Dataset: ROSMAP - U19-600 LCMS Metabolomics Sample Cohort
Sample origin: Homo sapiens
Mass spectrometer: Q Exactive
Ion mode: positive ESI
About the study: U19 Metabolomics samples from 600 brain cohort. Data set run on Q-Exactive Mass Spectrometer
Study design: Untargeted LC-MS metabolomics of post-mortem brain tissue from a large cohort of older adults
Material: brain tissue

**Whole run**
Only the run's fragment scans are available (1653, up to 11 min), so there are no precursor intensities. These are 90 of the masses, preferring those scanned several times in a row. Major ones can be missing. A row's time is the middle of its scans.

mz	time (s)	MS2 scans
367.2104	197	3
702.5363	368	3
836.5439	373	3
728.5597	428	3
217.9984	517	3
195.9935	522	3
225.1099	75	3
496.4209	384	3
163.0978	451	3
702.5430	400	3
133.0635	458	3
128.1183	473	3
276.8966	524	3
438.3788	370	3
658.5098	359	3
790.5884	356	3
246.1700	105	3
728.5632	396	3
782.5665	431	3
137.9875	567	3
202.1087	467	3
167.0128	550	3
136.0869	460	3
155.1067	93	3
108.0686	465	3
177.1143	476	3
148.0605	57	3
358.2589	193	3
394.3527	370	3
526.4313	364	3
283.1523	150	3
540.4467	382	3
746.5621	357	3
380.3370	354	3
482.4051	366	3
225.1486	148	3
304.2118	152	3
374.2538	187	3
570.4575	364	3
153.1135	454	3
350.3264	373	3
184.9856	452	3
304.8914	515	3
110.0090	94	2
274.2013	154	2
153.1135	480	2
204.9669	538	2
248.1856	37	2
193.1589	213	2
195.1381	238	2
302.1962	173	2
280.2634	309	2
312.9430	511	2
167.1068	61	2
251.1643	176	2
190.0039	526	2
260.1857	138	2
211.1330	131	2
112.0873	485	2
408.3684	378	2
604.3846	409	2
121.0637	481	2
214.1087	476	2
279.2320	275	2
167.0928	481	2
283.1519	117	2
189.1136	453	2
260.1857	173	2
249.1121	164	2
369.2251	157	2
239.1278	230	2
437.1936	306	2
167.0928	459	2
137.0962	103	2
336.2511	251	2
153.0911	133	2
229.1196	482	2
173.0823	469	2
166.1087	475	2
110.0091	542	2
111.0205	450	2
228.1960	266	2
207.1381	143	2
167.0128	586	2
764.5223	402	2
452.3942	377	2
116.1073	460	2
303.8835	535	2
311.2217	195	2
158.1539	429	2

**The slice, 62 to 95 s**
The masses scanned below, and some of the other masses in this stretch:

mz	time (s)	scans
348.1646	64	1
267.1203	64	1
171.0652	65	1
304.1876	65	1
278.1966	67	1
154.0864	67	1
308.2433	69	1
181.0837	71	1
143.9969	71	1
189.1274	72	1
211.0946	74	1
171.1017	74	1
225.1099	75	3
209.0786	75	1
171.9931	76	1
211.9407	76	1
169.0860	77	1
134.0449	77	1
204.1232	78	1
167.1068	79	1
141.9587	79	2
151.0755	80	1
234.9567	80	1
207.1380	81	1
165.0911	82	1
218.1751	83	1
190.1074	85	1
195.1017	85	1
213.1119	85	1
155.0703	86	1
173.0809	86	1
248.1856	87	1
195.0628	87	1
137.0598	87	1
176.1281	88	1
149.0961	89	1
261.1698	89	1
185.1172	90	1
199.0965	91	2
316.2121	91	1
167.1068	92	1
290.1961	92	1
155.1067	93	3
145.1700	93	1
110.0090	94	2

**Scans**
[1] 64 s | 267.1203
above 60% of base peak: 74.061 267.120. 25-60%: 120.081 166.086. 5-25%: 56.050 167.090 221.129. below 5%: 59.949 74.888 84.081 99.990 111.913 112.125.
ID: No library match. Formula: undetermined. By mass alone: 120.081 C8H10N+, 74.061 C3H8NO+.

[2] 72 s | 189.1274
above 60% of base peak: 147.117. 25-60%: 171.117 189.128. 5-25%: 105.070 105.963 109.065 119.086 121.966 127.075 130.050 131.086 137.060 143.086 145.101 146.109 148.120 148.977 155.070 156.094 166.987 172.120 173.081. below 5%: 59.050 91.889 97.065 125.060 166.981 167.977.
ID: The ion is C13H17O+.
Fragment ions:
105.070 C8H9+
109.065 C7H9O+
119.086 C9H11+
131.086 C10H11+
143.086 C11H11+
145.101 C11H13+
147.117 C11H15+
156.094 C12H12+•
171.117 C13H15+
189.128 C13H17O+ (precursor)

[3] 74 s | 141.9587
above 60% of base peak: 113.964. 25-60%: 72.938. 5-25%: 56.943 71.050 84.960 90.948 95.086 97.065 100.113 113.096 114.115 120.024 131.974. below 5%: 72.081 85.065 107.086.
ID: Reads as iron adduct ion (FeC3H4NO2+).

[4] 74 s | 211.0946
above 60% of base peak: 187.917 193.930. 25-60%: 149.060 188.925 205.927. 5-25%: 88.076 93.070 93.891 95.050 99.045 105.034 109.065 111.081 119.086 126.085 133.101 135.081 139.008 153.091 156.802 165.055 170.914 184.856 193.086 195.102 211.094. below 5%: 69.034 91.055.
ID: Best ion formula, uncertain: C9H16NaO4+. This spectrum alone may not be enough to confirm it. Much of the strong signal is not assigned to this ion.

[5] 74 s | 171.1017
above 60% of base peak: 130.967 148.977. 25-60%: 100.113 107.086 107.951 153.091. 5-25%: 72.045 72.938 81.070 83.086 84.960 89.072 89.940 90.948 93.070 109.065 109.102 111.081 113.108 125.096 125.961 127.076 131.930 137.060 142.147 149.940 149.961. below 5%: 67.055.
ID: Ion C9H15O3+, likely [M+H]+ of C9H14O3; structure open. Much of the strong signal is not assigned to this ion.

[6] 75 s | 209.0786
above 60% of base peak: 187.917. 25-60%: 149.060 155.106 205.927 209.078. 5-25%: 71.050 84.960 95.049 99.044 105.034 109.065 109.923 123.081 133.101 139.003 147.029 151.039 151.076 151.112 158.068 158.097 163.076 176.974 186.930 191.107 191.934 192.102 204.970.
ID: The ion is C9H14NaO4+. This ion alone may not settle the call. Much of the strong signal is not assigned to this ion.

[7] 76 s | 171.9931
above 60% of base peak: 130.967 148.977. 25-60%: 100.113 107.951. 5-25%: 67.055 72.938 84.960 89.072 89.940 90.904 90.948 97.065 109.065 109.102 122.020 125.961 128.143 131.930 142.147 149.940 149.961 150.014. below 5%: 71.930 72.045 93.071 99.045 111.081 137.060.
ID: Reads as inorganic or metal-containing ion.

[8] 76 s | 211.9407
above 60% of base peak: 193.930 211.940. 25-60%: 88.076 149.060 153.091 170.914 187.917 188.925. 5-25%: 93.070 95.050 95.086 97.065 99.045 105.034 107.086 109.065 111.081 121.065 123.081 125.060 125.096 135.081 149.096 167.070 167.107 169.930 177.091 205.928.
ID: Reads as inorganic or metal-containing ion. A better scan would help confirm this.

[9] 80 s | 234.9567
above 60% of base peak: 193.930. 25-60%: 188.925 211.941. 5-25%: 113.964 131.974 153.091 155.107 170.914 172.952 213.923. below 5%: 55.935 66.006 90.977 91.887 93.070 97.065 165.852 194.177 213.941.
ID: Reads as inorganic or metal-containing ion.

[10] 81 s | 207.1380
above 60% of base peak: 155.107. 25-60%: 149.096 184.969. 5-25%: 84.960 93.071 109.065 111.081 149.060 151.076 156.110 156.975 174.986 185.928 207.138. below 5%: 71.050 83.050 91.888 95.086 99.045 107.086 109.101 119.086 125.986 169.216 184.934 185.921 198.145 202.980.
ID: Best ion formula, uncertain: C13H19O2+.
Fragment ions:
83.050 C5H7O+
93.071 C7H9+
95.086 C7H11+
99.045 C5H7O2+
107.086 C8H11+
109.065 C7H9O+
109.101 C8H13+
111.081 C7H11O+
149.060 C9H9O2+
149.096 C10H13O+
151.076 C9H11O2+
155.107 C9H15O2+
207.138 C13H19O2+ (precursor)

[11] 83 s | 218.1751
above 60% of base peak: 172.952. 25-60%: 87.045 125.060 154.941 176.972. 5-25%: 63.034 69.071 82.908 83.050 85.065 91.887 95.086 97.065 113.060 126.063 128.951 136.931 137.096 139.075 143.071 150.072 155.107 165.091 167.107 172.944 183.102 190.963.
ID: Best ion formula, uncertain: C11H24NO3+. Much of the strong signal is not assigned to this ion.

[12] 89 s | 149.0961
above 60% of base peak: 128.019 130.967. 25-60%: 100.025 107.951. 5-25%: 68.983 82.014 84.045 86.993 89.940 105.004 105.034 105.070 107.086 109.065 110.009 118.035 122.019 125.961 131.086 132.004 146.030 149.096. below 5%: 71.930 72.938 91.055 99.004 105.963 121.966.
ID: Best ion formula, uncertain: C10H13O+. Much of the strong signal is not assigned to this ion.

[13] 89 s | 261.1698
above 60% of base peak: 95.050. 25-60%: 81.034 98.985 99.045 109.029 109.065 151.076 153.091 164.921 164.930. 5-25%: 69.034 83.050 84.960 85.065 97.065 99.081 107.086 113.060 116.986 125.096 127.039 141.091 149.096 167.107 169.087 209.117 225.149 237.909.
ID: Best ion formula, uncertain: C13H25O5+.
Fragment ions:
69.034 C4H5O+
81.034 C5H5O+
83.050 C5H7O+
85.065 C5H9O+
95.050 C6H7O+
97.065 C6H9O+
99.045 C5H7O2+
99.081 C6H11O+
107.086 C8H11+
109.029 C6H5O2+
109.065 C7H9O+
113.060 C6H9O2+
125.096 C8H13O+
127.039 C6H7O3+
141.091 C8H13O2+
149.096 C10H13O+
167.107 C10H15O2+
209.117 C12H17O3+
225.149 C13H21O3+

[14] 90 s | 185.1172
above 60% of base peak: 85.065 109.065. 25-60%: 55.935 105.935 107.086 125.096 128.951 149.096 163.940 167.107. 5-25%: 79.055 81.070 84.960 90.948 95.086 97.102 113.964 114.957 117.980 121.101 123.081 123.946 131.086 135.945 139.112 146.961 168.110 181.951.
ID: Ion C10H17O3+, likely [M+H]+ of C10H16O3; structure open.
Fragment ions:
79.055 C6H7+
81.070 C6H9+
85.065 C5H9O+
95.086 C7H11+
97.102 C7H13+
107.086 C8H11+
109.065 C7H9O+
121.101 C9H13+
123.081 C8H11O+
125.096 C8H13O+
131.086 C10H11+
139.112 C9H15O+
149.096 C10H13O+
167.107 C10H15O2+

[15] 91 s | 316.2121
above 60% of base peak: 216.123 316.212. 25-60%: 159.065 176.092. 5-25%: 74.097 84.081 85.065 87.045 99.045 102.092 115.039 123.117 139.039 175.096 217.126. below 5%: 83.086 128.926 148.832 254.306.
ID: [M+H]+ of C16H29NO5; best candidate, uncertain: COC(=O)CCC(=O)OCCN1C(C)(C)CC(O)CC1(C)C.
Candidates for C16H29NO5 [M+H]+, with the chance of each:
COC(=O)CCC(=O)OCCN1C(C)(C)CC(O)CC1(C)C (62%)
C=C(CC(=O)OC)OOCCN1C(C)(C)CC(O)CC1(C)C (6%)
COC(=O)CCC(=O)OCCN1C(C)(C)CCC(O)C1(C)C (3%)
none of these (29%)
Fragment ions:
74.097 C4H12N+
84.081 C5H10N+
85.065 C5H9O+
87.045 C4H7O2+
99.045 C5H7O2+
102.092 C5H12NO+
115.039 C5H7O3+
123.117 C9H15+
139.039 C7H7O3+
159.065 C7H11O4+
175.096 C8H15O4+
176.092 C7H14NO4+
216.123 C10H18NO4+
316.212 C16H30NO5+ (precursor)

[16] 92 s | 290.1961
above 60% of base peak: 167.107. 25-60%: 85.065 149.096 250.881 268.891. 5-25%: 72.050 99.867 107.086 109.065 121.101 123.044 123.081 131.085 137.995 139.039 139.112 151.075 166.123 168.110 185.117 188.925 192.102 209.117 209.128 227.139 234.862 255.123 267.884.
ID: Best ion formula, uncertain: C14H28NO5+. This spectrum alone may not be enough to confirm it. Much of the strong signal is not assigned to this ion.

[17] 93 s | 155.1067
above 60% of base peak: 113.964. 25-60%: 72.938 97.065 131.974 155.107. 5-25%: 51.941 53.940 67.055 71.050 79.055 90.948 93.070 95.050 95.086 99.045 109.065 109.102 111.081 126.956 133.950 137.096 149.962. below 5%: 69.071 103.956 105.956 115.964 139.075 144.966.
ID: Ion C9H15O2+, likely [M+H]+ of C9H14O2; structure open. Much of the strong signal is not assigned to this ion.

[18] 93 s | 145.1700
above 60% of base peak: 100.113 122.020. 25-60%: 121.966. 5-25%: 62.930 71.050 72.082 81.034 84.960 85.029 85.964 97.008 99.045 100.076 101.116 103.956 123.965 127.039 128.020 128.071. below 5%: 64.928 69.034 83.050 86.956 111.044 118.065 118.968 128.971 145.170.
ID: Ion C8H21N2+, likely [M+H]+ of C8H20N2; structure open. Much of the strong signal is not assigned to this ion.

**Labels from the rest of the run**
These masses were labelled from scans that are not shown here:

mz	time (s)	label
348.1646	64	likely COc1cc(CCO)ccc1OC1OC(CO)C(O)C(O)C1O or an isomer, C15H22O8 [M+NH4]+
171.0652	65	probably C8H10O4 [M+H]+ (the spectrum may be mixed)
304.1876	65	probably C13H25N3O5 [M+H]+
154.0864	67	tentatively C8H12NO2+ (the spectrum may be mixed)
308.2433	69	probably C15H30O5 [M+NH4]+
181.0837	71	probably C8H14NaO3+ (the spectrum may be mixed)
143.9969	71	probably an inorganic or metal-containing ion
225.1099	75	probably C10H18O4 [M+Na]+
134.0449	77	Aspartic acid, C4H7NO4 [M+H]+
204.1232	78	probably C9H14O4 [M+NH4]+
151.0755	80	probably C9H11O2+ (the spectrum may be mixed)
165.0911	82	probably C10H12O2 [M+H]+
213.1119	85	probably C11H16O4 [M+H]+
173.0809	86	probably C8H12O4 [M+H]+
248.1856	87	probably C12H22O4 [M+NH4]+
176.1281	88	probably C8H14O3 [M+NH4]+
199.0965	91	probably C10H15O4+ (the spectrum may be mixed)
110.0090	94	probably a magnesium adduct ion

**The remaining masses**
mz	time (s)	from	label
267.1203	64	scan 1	unknown
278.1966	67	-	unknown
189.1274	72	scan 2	C13H17O+
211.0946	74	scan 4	tentatively C9H16NaO4+ (the spectrum may be mixed)
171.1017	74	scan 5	probably C9H14O3 [M+H]+ (the spectrum may be mixed)
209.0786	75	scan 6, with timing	probably [M+Na]+ of the molecule that gives 204.1232 (C9H14O4)
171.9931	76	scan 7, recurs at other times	probably an inorganic or metal-containing ion (perhaps background, or a peak's tail)
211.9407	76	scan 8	probably an inorganic or metal-containing ion
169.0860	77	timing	probably [M+H-H2O]+ of the molecule that gives 204.1232 (C9H14O4)
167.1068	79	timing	probably [M+H-2H2O]+ of the molecule that gives 225.1099 (C10H18O4)
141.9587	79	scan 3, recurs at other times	probably an iron adduct ion (perhaps background, or a peak's tail)
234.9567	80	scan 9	probably an inorganic or metal-containing ion
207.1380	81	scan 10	tentatively C13H19O2+
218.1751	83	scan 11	tentatively C11H24NO3+ (the spectrum may be mixed)
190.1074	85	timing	probably [M+NH4]+ of the molecule that gives 173.0809 (C8H12O4)
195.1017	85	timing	probably [M+H-H2O]+ of the molecule that gives 213.1119 (C11H16O4)
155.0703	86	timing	probably [M+H-H2O]+ of the molecule that gives 173.0809 (C8H12O4)
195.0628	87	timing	probably [M+Na]+ of the molecule that gives 173.0809 (C8H12O4)
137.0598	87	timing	probably [M+H-2H2O]+ of the molecule that gives 173.0809 (C8H12O4)
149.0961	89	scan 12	tentatively C10H13O+ (the spectrum may be mixed)
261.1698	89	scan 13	tentatively C13H25O5+
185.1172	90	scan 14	probably C10H16O3 [M+H]+
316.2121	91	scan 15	tentatively COC(=O)CCC(=O)OCCN1C(C)(C)CC(O)CC1(C)C, C16H29NO5 [M+H]+, usually a lab contaminant
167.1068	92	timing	probably [M+H-H2O]+ of the molecule that gives 185.1172 (C10H16O3)
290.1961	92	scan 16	tentatively C14H28NO5+ (the spectrum may be mixed)
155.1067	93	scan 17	probably C9H14O2 [M+H]+ (the spectrum may be mixed)
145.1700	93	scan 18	probably C8H20N2 [M+H]+ (the spectrum may be mixed)

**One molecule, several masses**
- At 75 s, 2 masses probably come from one molecule, C10H18O4: 225.1099 [M+Na]+ and 167.1068 [M+H-2H2O]+.
- At 78 s, 3 masses probably come from one molecule, C9H14O4: 204.1232 [M+NH4]+, 209.0786 [M+Na]+ and 169.0860 [M+H-H2O]+.
- At 85 s, 2 masses probably come from one molecule, C11H16O4: 213.1119 [M+H]+ and 195.1017 [M+H-H2O]+.
- At 86 s, 5 masses probably come from one molecule, C8H12O4: 173.0809 [M+H]+, 195.0628 [M+Na]+, 190.1074 [M+NH4]+, 155.0703 [M+H-H2O]+ and 137.0598 [M+H-2H2O]+.
- At 90 s, 2 masses probably come from one molecule, C10H16O3: 185.1172 [M+H]+ and 167.1068 [M+H-H2O]+.